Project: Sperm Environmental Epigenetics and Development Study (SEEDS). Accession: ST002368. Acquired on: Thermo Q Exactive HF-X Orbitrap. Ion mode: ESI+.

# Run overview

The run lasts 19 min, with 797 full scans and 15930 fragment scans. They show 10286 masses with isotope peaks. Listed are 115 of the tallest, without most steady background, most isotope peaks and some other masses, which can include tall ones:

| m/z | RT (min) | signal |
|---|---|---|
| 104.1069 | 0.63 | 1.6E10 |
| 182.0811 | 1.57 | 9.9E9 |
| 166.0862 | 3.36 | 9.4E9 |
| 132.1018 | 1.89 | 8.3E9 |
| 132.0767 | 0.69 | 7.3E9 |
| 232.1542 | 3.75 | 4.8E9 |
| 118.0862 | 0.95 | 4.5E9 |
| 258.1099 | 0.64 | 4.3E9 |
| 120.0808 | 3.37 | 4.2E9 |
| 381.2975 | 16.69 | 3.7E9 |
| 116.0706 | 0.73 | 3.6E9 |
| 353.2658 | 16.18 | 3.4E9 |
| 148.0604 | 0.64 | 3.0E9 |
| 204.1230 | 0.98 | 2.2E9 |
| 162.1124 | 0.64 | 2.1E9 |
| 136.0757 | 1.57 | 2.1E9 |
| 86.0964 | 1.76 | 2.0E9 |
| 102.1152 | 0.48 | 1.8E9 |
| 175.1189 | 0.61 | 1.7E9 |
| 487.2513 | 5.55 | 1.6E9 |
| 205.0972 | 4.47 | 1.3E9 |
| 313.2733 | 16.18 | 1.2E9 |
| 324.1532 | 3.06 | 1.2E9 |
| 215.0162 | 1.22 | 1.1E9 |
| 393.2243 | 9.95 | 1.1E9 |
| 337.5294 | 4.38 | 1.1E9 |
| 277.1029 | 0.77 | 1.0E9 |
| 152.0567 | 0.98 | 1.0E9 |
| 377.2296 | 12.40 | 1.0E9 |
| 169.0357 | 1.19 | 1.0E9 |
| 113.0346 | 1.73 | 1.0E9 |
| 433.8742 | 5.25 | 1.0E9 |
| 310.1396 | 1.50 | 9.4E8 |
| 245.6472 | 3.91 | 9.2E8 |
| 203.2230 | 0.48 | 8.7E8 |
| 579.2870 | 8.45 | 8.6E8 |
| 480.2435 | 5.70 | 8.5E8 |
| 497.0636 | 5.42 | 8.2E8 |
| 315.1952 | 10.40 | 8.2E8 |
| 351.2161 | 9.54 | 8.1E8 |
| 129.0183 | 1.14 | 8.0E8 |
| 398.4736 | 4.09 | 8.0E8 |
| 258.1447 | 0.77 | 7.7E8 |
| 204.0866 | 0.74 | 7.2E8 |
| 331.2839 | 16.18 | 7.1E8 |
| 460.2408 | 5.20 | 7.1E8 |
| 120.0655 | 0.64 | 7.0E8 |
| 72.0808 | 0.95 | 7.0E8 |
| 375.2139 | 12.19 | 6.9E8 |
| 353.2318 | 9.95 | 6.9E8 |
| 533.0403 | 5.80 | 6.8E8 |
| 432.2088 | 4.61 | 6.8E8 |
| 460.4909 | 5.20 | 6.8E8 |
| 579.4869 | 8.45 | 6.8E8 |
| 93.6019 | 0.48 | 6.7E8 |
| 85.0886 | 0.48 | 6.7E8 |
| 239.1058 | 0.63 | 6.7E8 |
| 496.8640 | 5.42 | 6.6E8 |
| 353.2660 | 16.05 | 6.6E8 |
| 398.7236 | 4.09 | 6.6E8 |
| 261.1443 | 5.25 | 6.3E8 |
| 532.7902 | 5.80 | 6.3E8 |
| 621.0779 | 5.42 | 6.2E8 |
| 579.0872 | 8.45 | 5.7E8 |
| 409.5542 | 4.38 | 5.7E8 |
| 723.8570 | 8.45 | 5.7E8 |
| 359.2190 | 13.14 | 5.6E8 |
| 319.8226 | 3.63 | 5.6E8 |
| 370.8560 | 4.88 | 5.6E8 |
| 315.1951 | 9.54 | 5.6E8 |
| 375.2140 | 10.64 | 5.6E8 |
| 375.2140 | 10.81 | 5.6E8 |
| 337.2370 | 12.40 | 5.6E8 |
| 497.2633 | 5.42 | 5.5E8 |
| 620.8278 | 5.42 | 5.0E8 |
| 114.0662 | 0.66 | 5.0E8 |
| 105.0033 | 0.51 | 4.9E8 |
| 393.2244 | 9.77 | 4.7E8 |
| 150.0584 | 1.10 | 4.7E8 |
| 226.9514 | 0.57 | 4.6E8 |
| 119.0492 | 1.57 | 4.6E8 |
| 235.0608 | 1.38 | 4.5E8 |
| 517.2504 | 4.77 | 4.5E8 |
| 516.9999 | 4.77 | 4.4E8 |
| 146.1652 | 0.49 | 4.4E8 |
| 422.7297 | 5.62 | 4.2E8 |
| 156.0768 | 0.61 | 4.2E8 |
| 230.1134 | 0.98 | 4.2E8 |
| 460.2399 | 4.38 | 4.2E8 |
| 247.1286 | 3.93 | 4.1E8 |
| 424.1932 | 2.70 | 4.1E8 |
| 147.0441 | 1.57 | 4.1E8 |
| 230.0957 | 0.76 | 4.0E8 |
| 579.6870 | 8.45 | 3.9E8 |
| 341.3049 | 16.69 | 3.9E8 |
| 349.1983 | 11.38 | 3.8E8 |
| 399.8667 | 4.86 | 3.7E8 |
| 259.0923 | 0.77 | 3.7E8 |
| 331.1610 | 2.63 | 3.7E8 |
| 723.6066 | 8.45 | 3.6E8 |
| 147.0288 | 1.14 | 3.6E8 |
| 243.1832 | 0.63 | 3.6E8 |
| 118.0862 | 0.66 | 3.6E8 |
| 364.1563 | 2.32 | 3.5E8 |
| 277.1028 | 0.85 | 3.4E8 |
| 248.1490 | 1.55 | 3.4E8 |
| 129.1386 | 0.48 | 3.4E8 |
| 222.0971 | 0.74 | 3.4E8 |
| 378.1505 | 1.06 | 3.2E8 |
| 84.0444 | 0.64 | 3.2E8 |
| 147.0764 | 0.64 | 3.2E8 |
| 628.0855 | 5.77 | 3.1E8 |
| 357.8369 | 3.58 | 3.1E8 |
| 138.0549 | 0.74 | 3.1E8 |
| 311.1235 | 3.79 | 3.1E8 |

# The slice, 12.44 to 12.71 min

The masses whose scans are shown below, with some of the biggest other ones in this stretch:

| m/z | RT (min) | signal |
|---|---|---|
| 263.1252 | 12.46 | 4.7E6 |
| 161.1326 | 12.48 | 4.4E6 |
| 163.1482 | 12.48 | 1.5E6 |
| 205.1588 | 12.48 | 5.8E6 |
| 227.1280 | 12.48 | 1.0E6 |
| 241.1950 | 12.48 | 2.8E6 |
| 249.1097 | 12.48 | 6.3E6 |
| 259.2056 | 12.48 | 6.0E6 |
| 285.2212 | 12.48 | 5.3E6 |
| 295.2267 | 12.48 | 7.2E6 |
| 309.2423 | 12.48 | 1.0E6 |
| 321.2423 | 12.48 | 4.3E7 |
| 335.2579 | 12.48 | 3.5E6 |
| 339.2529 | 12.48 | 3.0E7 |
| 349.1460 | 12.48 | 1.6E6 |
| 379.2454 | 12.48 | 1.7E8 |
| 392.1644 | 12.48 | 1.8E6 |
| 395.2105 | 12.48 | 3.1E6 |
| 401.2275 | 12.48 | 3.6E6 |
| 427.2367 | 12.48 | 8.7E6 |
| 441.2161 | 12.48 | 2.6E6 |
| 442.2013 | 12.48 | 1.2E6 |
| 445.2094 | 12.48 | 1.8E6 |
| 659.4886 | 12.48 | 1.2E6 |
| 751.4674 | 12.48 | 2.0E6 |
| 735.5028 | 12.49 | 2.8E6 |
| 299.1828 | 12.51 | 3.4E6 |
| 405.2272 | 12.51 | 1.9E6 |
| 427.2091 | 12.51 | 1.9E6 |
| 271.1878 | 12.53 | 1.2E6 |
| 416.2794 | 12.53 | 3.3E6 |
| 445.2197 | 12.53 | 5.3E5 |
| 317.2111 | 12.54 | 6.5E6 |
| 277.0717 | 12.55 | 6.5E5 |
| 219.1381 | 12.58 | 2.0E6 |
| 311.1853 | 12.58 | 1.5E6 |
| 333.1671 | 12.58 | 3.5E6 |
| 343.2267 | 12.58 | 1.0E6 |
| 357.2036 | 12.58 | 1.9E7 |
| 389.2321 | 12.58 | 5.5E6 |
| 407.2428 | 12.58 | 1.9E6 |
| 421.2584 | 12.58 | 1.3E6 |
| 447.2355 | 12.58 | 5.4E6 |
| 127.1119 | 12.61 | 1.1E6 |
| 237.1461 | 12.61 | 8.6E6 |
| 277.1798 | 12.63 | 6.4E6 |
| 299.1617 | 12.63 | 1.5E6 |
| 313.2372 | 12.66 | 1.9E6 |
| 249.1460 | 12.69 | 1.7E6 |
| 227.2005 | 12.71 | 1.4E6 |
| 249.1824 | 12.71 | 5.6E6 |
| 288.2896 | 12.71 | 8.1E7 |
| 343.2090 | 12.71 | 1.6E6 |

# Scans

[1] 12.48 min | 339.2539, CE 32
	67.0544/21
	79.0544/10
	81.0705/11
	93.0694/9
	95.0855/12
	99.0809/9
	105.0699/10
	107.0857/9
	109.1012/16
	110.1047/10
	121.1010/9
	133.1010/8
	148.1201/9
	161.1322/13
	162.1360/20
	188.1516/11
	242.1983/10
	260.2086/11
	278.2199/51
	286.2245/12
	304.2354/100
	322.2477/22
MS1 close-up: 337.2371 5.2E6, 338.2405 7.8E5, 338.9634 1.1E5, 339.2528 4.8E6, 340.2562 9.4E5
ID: The ion is C20H35O4+. This scan alone may not settle the call. Much of the strong signal is not assigned to this ion.

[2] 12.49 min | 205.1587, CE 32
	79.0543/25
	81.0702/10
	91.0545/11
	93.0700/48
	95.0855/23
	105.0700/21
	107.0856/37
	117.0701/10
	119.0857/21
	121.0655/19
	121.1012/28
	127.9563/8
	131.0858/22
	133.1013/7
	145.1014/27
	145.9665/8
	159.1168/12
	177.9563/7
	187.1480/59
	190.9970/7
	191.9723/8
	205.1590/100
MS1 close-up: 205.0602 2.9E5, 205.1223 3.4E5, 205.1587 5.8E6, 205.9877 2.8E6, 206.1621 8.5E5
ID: Precursor loses H2O to 187.1480, C2H6O to 159.1168. Peaks explained: 187.1480 C14H19+, 107.0856 C8H11+, 93.0700 C7H9+. Tentatively the lipid FA 14:3 (C14H22O2, [M+H-H2O]+). Estimated probability 0.50.

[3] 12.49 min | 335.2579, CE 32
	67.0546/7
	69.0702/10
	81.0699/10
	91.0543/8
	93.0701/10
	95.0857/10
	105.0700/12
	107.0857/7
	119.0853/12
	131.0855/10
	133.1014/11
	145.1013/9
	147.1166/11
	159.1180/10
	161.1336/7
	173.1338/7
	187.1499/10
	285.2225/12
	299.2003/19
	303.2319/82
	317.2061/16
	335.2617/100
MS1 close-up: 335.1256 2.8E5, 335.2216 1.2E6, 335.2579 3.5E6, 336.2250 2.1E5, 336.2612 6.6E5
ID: Precursor loses CH4O to 303.2319. Tentative formulas, best first: C21H35O3+ 0.71. If C21H35O3+: assigned product ions: 303.2319 C20H31O2+, 105.0700 C8H9+. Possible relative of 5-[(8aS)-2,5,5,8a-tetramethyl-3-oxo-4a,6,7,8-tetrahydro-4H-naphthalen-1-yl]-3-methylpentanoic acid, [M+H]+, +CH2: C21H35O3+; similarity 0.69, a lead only.

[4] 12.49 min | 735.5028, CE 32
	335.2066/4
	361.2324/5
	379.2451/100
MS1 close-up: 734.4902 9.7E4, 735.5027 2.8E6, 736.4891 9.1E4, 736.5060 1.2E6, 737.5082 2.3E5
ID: Tentative formulas, best first: C36H72N4O9P+ 0.31.

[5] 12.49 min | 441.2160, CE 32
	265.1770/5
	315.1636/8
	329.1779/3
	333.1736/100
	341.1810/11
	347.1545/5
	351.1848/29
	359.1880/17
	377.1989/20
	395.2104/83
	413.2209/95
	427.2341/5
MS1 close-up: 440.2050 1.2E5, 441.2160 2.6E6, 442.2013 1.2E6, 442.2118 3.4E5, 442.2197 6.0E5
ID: Precursor loses CO to 413.2209, CH2O2 to 395.2104. Tentative formulas, best first: C20H33N4O5S+ 0.16.

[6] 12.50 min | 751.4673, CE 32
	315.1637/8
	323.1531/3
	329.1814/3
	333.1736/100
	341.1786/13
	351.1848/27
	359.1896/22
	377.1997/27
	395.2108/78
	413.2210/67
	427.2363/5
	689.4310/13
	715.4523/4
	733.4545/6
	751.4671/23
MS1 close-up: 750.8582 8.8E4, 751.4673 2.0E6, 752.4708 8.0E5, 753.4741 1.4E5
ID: Tentative formulas, best first: C38H73O10P2+ 0.88. Top candidate: [M+H]+ of C38H72O10P2. If C38H73O10P2+: peaks explained: 413.2210 C18H39O6P2+, 395.2108 C18H37O5P2+, 333.1736 C16H31O3P2+.

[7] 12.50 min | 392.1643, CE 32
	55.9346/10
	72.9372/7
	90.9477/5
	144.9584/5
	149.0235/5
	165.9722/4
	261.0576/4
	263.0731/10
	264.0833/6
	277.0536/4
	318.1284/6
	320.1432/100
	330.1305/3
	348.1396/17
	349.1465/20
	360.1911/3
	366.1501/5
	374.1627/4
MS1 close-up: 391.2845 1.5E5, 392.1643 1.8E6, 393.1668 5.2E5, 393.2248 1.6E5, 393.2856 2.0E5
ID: Tentative formulas, best first: C19H26N3O4S+ 0.12.

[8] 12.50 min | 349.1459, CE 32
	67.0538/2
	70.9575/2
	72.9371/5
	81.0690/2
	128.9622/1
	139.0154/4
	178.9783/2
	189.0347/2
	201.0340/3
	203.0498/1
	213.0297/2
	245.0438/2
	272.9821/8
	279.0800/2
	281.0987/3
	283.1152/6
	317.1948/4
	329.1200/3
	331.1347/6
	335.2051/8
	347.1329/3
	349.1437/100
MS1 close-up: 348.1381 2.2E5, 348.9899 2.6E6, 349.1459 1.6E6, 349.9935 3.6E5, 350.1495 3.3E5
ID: Precursor loses H2O to 331.1347. Low-mass fragments fit 67.0538 C5H7+. The spectrum may be mixed.

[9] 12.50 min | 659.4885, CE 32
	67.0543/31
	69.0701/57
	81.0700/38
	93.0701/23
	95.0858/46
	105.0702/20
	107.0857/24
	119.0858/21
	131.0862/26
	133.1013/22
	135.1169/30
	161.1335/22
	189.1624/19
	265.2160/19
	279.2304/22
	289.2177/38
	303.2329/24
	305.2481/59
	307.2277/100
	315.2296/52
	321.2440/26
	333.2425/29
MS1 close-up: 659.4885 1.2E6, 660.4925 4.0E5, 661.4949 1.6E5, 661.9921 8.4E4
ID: Low-mass fragments fit 135.1169 C10H15+, 95.0858 C7H11+, 81.0700 C6H9+, 69.0701 C5H9+, 67.0543 C5H7+.

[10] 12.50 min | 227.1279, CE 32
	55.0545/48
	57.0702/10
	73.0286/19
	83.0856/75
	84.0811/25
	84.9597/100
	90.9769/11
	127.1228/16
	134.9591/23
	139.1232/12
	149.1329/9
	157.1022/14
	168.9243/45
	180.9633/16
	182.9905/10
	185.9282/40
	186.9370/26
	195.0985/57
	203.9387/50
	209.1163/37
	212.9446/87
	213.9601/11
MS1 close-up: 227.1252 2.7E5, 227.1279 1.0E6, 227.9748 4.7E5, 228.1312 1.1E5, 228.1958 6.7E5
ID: Low-mass fragments fit 84.0811 C5H10N+, 83.0856 C6H11+, 73.0286 C3H5O2+, 57.0702 C4H9+, 55.0545 C4H7+. Often a marker: 84.0811 (lysine or pipecolate immonium); isomers are possible.

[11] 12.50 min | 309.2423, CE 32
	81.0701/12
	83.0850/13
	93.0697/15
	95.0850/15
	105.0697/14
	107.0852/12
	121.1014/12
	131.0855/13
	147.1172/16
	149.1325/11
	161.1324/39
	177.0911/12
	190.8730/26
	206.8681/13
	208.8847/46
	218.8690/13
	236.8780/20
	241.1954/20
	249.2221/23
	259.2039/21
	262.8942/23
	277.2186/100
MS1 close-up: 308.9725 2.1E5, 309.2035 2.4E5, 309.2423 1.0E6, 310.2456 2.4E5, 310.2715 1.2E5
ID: Precursor loses C2H4O2 to 249.2221. Fragments: 249.2221 C17H29O+, 241.1954 C18H25+, 161.1324 C12H17+. Ion formula probably C19H33O3+.

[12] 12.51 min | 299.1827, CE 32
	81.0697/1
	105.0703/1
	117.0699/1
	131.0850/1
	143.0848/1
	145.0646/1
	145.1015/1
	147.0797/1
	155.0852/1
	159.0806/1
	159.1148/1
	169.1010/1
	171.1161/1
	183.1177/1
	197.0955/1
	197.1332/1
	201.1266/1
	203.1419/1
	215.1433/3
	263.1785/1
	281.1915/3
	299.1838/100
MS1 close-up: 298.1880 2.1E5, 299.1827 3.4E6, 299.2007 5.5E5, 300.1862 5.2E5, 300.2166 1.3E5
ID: Ion formula probably C20H25O2+. The selected precursor is its M+2 isotope peak. Estimated probability 0.58.

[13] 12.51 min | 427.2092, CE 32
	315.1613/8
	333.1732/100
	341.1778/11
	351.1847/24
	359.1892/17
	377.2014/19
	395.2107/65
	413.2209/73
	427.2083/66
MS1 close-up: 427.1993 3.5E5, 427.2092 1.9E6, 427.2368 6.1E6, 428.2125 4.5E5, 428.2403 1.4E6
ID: Ion formula probably C23H32NaO6+. This scan alone may not settle the call. Much of the strong signal is not assigned to this ion. The spectrum may be mixed.

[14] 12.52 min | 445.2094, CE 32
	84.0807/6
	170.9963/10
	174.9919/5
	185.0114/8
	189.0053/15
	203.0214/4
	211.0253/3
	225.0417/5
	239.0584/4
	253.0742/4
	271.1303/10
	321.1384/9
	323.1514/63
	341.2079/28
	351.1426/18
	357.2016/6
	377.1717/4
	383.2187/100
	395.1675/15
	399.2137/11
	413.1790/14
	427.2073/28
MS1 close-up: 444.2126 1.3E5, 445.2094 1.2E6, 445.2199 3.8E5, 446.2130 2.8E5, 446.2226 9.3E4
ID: Low-mass fragments fit 84.0807 C5H10N+. Tentative formulas, best first: C21H34ClN2O6+ 0.19.

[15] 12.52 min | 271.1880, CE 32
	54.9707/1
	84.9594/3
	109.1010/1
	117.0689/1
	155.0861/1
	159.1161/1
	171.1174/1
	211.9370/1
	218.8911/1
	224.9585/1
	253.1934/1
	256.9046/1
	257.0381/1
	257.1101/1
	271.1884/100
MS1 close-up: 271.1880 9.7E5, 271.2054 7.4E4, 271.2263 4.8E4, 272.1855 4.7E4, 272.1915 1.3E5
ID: Ion formula probably C19H25O+. The selected precursor is its M+2 isotope peak.

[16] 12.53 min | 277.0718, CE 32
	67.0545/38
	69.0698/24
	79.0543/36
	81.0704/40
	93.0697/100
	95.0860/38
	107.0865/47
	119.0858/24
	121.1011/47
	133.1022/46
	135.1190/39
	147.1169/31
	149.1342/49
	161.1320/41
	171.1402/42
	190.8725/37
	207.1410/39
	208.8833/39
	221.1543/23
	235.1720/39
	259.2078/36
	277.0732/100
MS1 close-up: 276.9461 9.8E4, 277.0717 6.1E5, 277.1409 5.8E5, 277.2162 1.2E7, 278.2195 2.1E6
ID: Likely inorganic or metal-containing ion. This scan alone may not settle the call. Estimated probability 0.78. The spectrum may be mixed.

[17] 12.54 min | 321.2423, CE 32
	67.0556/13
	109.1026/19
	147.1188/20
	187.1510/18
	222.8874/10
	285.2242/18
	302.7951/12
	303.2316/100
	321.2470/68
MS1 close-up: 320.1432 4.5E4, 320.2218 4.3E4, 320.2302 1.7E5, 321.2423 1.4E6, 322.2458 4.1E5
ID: Precursor loses H2O to 303.2316. Tentative formulas, best first: C20H33O3+ 0.83. Top candidate: [M+H]+ of C20H32O3.

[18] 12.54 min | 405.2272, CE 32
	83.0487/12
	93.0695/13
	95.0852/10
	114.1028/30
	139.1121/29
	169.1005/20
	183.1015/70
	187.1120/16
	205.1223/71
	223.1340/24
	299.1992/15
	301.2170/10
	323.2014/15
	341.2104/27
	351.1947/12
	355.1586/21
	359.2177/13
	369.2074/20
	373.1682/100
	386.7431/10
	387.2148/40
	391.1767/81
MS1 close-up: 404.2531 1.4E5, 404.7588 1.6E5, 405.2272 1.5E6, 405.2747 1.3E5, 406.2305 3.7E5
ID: Precursor loses 2 H2O to 369.2074, 3 H2O to 351.1947, CH2O2 + H2O to 341.2104. Low-mass fragments fit 139.1121 C9H15O+, 114.1028 C5H12N3+, 95.0852 C7H11+, 93.0695 C7H9+.

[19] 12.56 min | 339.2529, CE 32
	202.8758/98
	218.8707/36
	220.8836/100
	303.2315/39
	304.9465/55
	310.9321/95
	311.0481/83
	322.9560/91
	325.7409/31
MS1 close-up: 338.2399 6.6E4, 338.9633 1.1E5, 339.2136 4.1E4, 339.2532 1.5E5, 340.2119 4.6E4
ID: Precursor loses 2 H2O to 303.2315. The ion is C20H35O4+. This scan alone may not settle the call. Much of the strong signal is not assigned to this ion. The spectrum may be mixed.

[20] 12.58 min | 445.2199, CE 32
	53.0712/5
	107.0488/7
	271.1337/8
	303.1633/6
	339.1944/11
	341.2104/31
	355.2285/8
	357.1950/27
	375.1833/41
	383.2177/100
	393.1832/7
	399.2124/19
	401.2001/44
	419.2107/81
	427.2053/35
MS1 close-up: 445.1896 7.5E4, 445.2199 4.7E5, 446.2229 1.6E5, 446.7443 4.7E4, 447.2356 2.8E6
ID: Assigned product ions: 341.2104 C22H29O3+, 339.1944 C20H28NaO3+, 271.1337 C17H19O3+. Ion formula probably C23H34NaO7+.

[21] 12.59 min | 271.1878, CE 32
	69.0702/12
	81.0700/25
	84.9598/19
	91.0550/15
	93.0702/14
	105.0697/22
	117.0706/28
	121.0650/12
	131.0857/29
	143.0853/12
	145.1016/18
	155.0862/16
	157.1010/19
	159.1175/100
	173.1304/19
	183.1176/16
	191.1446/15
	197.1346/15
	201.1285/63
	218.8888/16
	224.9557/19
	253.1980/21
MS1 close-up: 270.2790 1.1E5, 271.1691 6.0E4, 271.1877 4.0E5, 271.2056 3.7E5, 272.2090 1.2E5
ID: Ion formula probably C19H25O+. The selected precursor is its M+2 isotope peak. Estimated probability 0.63. The spectrum may be mixed.

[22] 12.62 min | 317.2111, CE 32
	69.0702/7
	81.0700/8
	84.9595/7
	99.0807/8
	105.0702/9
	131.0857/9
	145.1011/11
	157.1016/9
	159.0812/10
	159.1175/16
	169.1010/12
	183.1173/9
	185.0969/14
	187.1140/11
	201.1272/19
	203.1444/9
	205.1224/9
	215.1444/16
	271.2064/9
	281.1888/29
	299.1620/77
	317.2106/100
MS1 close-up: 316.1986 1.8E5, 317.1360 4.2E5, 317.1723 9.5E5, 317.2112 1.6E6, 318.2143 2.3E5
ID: Precursor loses CH2O2 to 271.2064. Peaks explained: 201.1272 C14H17O+, 185.0969 C13H13O+, 169.1010 C13H13+, 159.1175 C12H15+, 159.0812 C11H11O+, 145.1011 C11H13+. The ion is C20H29O3+. Estimated probability 1.00.

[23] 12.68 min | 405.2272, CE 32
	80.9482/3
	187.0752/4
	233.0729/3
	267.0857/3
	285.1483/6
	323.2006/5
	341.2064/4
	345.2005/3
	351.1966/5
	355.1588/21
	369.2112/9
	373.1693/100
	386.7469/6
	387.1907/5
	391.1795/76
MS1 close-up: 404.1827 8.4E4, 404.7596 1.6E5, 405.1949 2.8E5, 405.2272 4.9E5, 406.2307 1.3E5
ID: Ion formula probably C23H33O6+. This scan alone may not settle the call. Much of the strong signal is not assigned to this ion. The spectrum may be mixed.

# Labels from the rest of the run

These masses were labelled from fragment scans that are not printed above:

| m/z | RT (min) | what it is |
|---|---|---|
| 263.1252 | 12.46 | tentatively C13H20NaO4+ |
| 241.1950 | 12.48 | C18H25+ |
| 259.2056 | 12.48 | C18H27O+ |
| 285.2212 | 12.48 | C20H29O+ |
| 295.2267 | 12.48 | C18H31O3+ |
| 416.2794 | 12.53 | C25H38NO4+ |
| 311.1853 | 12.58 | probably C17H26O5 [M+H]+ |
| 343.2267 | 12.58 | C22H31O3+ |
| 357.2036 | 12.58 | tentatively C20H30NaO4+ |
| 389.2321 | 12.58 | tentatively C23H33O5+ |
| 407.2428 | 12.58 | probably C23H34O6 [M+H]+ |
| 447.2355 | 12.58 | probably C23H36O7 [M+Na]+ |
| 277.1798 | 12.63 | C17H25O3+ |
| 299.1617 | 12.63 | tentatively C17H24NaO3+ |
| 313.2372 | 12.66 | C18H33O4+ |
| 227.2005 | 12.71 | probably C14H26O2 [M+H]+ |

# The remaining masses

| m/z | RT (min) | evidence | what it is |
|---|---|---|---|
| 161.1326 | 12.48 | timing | probably an in-source fragment of the molecule that gives 339.2529 (C20H35O4+) |
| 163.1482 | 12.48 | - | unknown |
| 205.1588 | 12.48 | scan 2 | tentatively FA 14:3, C14H22O2 [M+H-H2O]+ |
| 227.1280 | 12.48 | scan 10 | unknown |
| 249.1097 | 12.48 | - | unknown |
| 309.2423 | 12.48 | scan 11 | tentatively C19H33O3+ |
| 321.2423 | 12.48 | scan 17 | unknown |
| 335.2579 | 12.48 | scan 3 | unknown |
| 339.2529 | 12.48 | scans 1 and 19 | probably C20H35O4+ (the spectrum may be mixed) |
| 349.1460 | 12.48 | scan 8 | unknown |
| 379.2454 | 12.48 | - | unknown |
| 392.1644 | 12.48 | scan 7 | unknown |
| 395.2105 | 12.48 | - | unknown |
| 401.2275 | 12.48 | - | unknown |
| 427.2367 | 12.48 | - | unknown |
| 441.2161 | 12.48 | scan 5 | unknown |
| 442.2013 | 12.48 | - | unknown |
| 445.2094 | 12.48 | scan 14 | unknown |
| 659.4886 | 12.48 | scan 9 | unknown |
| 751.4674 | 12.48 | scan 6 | unknown |
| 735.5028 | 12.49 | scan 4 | unknown |
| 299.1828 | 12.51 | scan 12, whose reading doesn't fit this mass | unknown |
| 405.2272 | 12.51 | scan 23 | tentatively C23H33O6+ (the spectrum may be mixed) |
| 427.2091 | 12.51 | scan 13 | tentatively C23H32NaO6+ (the spectrum may be mixed) |
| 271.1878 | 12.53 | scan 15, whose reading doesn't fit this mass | unknown |
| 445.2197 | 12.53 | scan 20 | tentatively C23H34NaO7+ |
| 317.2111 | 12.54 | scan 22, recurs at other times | C20H29O3+ (perhaps background, or a peak's tail) |
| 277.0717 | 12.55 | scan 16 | probably an inorganic or metal-containing ion |
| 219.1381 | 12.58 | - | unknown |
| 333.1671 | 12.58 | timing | probably [M+Na]+ of the molecule that gives 311.1853 (C17H26O5) |
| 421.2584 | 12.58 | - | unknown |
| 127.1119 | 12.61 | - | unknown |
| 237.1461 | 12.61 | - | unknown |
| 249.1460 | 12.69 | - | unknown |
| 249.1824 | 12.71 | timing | probably [M+Na]+ of the molecule that gives 227.2005 (C14H26O2) |
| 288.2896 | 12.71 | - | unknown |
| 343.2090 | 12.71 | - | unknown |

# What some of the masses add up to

- At 12.58 min, 2 masses probably come from one molecule, C17H26O5: 311.1853 [M+H]+ and 333.1671 [M+Na]+.
- At 12.71 min, 2 masses probably come from one molecule, C14H26O2: 227.2005 [M+H]+ and 249.1824 [M+Na]+.